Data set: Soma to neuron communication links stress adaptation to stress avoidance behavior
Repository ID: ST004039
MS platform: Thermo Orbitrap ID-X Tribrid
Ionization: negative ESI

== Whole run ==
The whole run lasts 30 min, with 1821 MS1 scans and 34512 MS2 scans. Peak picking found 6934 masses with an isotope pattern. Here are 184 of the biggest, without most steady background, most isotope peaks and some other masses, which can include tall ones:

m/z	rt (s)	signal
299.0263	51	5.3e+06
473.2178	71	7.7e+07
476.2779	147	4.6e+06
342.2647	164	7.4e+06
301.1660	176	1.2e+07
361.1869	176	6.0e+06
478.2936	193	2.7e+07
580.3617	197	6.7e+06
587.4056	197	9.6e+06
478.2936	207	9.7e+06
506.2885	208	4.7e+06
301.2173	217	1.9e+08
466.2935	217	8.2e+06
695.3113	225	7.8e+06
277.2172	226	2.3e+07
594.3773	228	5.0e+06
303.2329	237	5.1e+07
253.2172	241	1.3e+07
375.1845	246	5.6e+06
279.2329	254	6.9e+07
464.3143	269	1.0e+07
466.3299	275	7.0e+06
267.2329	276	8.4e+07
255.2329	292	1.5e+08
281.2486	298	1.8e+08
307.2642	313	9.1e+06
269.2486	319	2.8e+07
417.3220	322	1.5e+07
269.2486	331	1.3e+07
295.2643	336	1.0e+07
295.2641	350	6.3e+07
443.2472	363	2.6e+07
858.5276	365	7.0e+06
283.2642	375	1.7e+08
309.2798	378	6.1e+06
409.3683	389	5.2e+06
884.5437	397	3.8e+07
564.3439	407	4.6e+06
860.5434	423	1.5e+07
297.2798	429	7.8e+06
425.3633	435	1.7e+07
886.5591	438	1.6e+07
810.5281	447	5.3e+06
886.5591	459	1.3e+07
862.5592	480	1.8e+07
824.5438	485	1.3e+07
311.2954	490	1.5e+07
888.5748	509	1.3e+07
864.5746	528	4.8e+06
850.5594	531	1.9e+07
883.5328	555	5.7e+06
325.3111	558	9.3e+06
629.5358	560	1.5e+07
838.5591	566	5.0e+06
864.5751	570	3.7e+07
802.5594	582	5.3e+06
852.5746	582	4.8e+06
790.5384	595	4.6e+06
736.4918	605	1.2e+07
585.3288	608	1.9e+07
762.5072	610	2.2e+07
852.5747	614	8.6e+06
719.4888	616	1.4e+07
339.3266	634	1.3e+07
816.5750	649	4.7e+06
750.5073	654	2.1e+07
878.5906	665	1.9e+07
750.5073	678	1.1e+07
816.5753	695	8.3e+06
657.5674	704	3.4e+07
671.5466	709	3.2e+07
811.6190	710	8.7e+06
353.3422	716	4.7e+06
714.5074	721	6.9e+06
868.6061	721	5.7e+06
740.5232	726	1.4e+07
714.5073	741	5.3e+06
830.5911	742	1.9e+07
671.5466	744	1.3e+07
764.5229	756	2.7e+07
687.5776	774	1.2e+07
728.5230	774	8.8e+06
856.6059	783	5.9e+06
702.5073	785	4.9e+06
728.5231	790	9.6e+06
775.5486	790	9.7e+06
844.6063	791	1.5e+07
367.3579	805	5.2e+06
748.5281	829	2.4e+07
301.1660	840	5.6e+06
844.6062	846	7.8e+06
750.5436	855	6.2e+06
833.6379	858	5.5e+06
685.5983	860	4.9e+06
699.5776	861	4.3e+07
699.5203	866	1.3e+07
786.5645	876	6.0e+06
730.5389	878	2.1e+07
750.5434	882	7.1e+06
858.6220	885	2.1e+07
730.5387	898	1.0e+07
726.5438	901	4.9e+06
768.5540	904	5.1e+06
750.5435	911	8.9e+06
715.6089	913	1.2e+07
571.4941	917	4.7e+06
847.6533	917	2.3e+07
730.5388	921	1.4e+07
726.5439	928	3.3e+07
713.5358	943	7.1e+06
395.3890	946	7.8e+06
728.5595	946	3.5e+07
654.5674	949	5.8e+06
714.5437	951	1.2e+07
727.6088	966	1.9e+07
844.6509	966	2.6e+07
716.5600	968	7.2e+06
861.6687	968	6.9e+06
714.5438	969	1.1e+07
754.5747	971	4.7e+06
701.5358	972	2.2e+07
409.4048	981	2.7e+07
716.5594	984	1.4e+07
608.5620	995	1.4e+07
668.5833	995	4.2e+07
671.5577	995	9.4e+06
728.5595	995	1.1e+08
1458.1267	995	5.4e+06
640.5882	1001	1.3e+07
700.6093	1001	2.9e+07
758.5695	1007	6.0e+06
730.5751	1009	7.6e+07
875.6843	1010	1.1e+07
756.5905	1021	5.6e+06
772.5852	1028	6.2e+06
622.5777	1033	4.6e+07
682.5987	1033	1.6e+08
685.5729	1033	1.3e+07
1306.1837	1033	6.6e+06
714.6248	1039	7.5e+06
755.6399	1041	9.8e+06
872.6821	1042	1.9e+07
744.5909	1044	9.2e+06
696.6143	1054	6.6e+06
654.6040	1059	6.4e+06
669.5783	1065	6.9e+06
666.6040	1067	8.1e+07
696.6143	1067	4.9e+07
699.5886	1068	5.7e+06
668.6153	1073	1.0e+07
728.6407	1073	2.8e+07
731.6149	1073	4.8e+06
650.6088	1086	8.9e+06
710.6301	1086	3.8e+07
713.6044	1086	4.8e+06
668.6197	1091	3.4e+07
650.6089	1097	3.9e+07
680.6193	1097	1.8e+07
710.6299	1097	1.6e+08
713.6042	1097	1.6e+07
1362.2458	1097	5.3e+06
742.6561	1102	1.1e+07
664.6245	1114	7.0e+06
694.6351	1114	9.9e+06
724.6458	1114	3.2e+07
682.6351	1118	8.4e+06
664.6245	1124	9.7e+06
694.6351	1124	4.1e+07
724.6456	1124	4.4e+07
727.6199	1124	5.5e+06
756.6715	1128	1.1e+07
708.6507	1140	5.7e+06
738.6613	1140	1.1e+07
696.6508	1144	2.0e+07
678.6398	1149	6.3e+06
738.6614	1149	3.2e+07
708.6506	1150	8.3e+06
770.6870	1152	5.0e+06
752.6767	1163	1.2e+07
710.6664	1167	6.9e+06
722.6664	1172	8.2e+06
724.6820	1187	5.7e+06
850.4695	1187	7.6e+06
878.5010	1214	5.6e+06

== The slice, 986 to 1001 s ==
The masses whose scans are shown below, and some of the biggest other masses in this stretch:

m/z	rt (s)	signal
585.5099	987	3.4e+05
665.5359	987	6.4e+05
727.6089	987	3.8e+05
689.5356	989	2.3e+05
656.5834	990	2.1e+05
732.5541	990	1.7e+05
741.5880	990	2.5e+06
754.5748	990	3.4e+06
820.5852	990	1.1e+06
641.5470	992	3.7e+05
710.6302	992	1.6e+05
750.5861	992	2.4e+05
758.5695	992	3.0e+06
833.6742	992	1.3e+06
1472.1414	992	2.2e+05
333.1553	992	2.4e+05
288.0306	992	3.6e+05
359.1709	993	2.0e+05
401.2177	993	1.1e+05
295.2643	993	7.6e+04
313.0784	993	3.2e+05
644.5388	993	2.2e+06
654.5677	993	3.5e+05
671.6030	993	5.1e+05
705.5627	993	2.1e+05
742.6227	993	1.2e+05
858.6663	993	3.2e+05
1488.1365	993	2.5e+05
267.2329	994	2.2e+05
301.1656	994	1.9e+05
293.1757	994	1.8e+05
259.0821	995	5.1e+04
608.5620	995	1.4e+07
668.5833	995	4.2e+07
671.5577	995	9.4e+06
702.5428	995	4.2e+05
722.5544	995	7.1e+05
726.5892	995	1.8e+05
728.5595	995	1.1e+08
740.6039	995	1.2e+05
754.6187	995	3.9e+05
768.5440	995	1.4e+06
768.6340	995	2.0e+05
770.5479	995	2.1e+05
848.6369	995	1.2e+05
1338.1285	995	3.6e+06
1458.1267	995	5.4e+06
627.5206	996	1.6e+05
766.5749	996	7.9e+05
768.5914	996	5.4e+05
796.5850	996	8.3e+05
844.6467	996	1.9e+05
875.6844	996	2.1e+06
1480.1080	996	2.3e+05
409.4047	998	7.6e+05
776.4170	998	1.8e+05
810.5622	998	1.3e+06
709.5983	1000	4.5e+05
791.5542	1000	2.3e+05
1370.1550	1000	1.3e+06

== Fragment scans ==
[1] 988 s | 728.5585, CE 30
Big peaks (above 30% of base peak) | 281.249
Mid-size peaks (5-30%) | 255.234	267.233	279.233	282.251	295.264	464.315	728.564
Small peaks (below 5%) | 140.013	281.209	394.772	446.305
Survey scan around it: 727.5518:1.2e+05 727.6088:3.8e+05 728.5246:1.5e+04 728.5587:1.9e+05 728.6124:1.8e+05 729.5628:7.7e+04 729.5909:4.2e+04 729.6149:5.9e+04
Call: [M-H]- of C41H80NO7P. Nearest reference: PE O-36:2; the fit is partial. Only the total of carbons and double bonds is known.
Peak assignments:
- 140.013 = C2H7NO4P-
- 279.233 = C18H31O2-
- 281.249 = C18H33O2-
- 446.305 = C23H45NO5P-
- 464.315 = C23H47NO6P-
- 728.564 = C41H79NO7P- precursor

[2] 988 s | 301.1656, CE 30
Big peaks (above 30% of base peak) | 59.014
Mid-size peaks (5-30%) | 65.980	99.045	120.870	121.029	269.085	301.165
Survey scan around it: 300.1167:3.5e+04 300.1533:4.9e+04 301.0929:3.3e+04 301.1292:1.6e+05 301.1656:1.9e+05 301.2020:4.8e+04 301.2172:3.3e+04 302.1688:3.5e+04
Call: Ion formula C15H25O6-; adduct and structure open.
Peak assignments:
- 59.014 = C2H3O2-
- 99.045 = C5H7O2-
- 121.029 = C7H5O2-
- 301.165 = C15H25O6- precursor

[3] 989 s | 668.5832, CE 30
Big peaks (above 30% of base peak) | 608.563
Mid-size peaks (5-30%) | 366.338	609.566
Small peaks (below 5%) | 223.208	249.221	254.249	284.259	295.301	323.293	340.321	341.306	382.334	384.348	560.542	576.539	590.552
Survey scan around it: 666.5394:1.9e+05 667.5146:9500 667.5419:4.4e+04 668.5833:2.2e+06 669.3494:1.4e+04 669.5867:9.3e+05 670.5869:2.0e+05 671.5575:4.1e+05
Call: Ion formula C40H78NO6-; adduct and structure open.
Peak assignments:
- 254.249 = C16H32NO-
- 295.301 = C20H39O-
- 366.338 = C23H44NO2-
- 560.542 = C37H70NO2-
- 608.563 = C38H74NO4-

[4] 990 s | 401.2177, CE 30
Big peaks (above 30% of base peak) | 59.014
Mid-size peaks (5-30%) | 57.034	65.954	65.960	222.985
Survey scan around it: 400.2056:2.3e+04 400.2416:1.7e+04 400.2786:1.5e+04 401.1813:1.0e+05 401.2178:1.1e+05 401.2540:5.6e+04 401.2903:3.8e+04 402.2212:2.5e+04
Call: Ion formula C20H33O8-; adduct and structure open.
Peak assignments:
- 57.034 = C3H5O-
- 59.014 = C2H3O2-

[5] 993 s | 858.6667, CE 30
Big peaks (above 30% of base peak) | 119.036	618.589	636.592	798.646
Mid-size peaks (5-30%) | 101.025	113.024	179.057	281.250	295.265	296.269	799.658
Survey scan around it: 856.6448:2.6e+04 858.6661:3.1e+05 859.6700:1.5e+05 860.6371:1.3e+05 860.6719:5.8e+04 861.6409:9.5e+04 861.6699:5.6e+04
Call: C48H92NO11-; most likely C46H89NO9 as [M+CH3COO]-. No structure assigned.
Peak assignments:
- 101.025 = C4H5O3-
- 113.024 = C5H5O3-
- 119.036 = C4H7O4-
- 179.057 = C6H11O6-
- 295.265 = C19H35O2-
- 636.592 = C40H78NO4-
- 798.646 = C46H88NO9-

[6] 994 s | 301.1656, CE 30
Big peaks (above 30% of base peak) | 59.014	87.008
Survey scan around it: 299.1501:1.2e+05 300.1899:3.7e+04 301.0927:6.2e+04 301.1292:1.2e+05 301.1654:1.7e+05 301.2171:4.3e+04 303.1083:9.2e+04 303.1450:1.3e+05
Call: Ion formula C15H25O6-; adduct and structure open.
Peak assignments:
- 59.014 = C2H3O2-
- 87.008 = C3H3O3-

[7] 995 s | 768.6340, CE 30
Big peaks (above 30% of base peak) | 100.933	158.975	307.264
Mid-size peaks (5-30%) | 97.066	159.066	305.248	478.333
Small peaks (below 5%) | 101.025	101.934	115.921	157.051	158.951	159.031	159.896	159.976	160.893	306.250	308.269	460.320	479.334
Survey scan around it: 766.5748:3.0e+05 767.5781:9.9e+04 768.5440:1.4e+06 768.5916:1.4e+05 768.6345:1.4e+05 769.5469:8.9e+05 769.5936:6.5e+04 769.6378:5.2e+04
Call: No confident formula. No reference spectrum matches. The spectrum may be mixed.

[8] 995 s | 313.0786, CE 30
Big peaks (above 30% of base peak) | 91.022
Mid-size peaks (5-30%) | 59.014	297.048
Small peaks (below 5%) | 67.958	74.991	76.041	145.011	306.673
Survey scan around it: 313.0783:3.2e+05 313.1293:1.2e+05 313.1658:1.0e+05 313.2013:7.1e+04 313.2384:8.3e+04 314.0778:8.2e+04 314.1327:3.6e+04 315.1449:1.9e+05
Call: Tentative formulas, best first: C11H21O6S2- 0.10. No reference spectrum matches. The spectrum may be mixed.

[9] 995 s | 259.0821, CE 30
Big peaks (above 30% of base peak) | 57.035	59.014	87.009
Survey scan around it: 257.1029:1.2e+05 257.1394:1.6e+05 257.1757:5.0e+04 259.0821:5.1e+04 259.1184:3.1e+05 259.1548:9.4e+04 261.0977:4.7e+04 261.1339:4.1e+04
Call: Ion formula C11H15O7-; adduct and structure open.
Peak assignments:
- 57.035 = C3H5O-
- 59.014 = C2H3O2-
- 87.009 = C3H3O3-

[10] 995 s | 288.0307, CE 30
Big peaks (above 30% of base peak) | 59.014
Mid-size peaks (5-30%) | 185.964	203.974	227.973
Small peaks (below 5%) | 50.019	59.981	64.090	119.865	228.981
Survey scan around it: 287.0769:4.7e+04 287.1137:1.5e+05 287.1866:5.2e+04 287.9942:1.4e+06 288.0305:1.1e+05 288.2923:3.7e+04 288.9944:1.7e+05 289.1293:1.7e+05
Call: Tentative formulas, best first: C11H12Cl2N3O2- 0.85. If right, neutral C11H13Cl2N3O2, [M-H]-. Under C11H12Cl2N3O2-: fragments: 227.973 C8H4Cl2N3O-, 203.974 C6H4Cl2N3O-, 185.964 C6H2Cl2N3-, 59.014 C2H3O2-. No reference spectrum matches. The spectrum may be mixed.

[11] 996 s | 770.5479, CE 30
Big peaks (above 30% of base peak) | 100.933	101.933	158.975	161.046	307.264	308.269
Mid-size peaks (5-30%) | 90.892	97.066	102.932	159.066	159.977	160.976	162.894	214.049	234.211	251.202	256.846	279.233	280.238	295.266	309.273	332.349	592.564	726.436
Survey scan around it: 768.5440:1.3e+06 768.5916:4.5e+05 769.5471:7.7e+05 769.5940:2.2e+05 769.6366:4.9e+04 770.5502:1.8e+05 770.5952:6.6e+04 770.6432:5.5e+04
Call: No confident formula. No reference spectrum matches.

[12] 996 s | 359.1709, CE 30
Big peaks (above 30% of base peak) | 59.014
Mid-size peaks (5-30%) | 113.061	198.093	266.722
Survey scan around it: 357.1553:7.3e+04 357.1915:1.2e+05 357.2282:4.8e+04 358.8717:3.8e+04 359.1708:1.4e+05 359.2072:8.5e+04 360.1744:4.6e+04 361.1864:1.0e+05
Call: Ion formula probably C17H27O8-.
Peak assignments:
- 59.014 = C2H3O2-
- 113.061 = C6H9O2-

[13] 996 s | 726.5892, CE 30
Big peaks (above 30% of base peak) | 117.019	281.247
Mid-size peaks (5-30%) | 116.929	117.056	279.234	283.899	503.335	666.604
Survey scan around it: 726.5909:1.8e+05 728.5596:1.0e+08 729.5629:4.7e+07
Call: No confident formula. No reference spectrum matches.

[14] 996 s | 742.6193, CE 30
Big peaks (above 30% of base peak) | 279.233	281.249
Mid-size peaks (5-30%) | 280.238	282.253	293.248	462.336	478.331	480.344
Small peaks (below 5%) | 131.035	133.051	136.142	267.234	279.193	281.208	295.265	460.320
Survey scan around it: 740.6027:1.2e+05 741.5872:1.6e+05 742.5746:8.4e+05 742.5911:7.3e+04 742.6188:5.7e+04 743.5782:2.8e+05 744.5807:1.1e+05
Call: Tentative formulas, best first: C43H84NO8- 0.91. If right, neutral C41H81NO6, [M+CH3COO]-. Under C43H84NO8-: fragment formulas: 293.248 C19H33O2-, 281.249 C18H33O2-, 279.233 C18H31O2-. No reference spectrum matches. The spectrum may be mixed.

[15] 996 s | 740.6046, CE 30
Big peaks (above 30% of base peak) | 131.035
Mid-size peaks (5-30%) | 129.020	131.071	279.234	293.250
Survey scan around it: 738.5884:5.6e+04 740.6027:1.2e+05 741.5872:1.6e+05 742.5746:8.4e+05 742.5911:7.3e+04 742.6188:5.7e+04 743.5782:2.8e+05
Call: Ion formula probably C43H82NO8-. This ion alone may not settle the call.
Peak assignments:
- 131.035 = C5H7O4-
- 131.071 = C6H11O3-

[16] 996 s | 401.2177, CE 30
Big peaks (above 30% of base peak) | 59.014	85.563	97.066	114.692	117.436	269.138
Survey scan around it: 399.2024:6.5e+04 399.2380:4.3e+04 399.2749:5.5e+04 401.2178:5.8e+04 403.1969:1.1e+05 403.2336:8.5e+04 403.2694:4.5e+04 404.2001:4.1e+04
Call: C20H33O8-; most likely C20H34O8 as [M-H]-. No structure assigned.
Peak assignments:
- 59.014 = C2H3O2-
- 97.066 = C6H9O-

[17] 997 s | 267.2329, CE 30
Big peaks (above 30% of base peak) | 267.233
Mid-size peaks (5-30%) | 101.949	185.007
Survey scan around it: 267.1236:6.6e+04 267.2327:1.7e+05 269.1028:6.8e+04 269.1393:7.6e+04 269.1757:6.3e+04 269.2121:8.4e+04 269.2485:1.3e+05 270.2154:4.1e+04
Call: Ion formula C17H31O2-; adduct and structure open. A better scan would help confirm this.

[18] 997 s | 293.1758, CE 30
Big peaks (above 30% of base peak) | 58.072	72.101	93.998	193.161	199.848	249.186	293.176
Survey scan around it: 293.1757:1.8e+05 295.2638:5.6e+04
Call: C17H25O4-; most likely C17H26O4 as [M-H]-. No structure assigned.

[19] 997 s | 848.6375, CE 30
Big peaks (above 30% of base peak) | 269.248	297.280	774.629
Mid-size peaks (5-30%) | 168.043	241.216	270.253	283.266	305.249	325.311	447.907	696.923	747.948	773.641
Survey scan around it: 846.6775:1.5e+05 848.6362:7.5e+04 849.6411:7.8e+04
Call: Probably PC 37:0, C45H90NO8P, as [M+HCOO]-.
Peak assignments:
- 168.043 = C4H11NO4P-
- 241.216 = C15H29O2-
- 269.248 = C17H33O2-
- 297.280 = C19H37O2-
- 305.249 = C20H33O2-
- 325.311 = C21H41O2-
- 773.641 = C45H90O7P-

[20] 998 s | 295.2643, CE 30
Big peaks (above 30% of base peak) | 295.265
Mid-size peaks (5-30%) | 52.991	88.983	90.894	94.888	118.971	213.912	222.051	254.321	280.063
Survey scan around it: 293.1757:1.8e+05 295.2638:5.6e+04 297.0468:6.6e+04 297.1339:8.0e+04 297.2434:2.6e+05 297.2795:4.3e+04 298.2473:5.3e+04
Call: Ion formula C19H35O2-; adduct and structure open. Possibly formed in the source. Much of the strong signal is not assigned to this ion.

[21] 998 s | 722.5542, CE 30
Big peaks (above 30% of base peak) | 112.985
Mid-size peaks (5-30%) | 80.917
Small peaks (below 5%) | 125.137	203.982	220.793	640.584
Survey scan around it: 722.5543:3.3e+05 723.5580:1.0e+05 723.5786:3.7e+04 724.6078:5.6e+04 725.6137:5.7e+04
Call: Elutes with scan 3, and together they fit one molecule, C38H75NO4, as [M+CH3COO]- there and [M+CF3COO]- here. Probably Cer 38:1;O3, C38H75NO4, as [M+CF3COO]-. This ion alone may not settle the call.
Peak assignments:
- 112.985 = C2F3O2-

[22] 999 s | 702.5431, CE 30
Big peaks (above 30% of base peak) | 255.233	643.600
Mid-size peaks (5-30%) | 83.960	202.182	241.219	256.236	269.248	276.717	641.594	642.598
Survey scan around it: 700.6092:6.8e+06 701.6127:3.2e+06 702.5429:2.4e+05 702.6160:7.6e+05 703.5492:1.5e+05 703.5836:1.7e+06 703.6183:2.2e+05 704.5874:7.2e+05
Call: Ion formula probably C39H77NO7P-. Much of the strong signal is not assigned to this ion. The spectrum may be mixed.

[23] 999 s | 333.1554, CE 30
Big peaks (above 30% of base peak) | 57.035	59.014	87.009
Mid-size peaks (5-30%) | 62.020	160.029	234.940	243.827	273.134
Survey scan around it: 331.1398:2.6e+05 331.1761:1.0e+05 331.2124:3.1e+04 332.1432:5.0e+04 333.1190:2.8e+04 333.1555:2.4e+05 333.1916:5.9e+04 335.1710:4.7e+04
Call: Ion formula probably C15H25O8-.
Peak assignments:
- 57.035 = C3H5O-
- 59.014 = C2H3O2-
- 87.009 = C3H3O3-
- 273.134 = C13H21O6-

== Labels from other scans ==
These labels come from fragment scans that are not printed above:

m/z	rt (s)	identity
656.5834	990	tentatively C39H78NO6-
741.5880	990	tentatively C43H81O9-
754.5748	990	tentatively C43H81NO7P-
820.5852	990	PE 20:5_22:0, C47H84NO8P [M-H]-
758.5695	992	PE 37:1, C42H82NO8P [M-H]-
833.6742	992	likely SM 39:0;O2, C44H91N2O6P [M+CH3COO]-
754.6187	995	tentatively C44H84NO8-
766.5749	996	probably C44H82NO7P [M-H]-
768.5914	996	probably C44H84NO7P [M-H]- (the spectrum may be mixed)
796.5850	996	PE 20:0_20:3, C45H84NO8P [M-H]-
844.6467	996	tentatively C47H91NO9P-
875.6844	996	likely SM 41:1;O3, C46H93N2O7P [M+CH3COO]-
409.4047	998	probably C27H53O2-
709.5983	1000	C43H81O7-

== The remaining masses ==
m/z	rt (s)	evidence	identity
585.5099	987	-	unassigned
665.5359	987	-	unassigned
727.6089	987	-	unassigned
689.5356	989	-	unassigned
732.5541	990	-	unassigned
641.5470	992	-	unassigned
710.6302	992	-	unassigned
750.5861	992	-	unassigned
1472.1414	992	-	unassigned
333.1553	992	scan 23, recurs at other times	tentatively C15H25O8- (perhaps background, or a peak's tail)
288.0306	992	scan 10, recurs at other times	unassigned (perhaps background, or a peak's tail)
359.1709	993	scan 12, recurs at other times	tentatively C17H27O8- (perhaps background, or a peak's tail)
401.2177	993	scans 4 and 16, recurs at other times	probably C20H34O8 [M-H]- (perhaps background, or a peak's tail)
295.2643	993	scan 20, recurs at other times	probably C19H35O2- (the spectrum may be mixed) (perhaps background, or a peak's tail)
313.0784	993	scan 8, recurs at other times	unassigned (perhaps background, or a peak's tail)
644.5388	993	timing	probably [M+Cl]- of the molecule that gives 722.5544 (likely Cer 38:1;O3)
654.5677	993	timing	probably [M+HCOO]- of the molecule that gives 722.5544 (likely Cer 38:1;O3)
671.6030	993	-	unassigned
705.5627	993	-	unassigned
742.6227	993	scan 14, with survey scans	probably an isotope peak of 741.6216
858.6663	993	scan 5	probably C46H89NO9 [M+CH3COO]-
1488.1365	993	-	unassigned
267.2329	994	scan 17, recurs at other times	probably C17H31O2- (perhaps background, or a peak's tail)
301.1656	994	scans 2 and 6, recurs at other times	C15H25O6- (perhaps background, or a peak's tail)
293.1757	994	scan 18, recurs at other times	probably C17H26O4 [M-H]- (perhaps background, or a peak's tail)
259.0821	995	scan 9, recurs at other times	C11H15O7- (perhaps background, or a peak's tail)
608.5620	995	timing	probably [M-H]- of the molecule that gives 722.5544 (likely Cer 38:1;O3)
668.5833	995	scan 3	C40H78NO6-
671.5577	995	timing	probably [M+NO3]- of the molecule that gives 722.5544 (likely Cer 38:1;O3)
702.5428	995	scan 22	tentatively C39H77NO7P- (the spectrum may be mixed)
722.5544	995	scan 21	likely Cer 38:1;O3, C38H75NO4 [M+CF3COO]-
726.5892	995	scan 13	unassigned
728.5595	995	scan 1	tentatively PE O-36:2 or an isomer, C41H80NO7P [M-H]-
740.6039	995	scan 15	tentatively C43H82NO8-
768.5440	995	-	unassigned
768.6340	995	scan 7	unassigned
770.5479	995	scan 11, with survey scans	probably an isotope peak of 768.5440
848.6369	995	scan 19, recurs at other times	likely PC 37:0, C45H90NO8P [M+HCOO]- (perhaps background, or a peak's tail)
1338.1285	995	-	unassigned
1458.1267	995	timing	probably [2M-H]- of the molecule that gives 728.5595 (tentatively PE O-36:2 or an isomer)
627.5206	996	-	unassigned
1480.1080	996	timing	probably [2M+Na-2H]- of the molecule that gives 728.5595 (tentatively PE O-36:2 or an isomer)
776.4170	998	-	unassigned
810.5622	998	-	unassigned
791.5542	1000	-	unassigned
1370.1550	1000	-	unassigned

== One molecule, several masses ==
- At 995 s, 5 masses probably come from one molecule, likely Cer 38:1;O3 (C38H75NO4): 722.5544 [M+CF3COO]-, 608.5620 [M-H]-, 654.5677 [M+HCOO]-, 644.5388 [M+Cl]- and 671.5577 [M+NO3]-.
- At 995 s, 3 masses probably come from one molecule, tentatively PE O-36:2 or an isomer (C41H80NO7P): 728.5595 [M-H]-, 1458.1267 [2M-H]- and 1480.1080 [2M+Na-2H]-.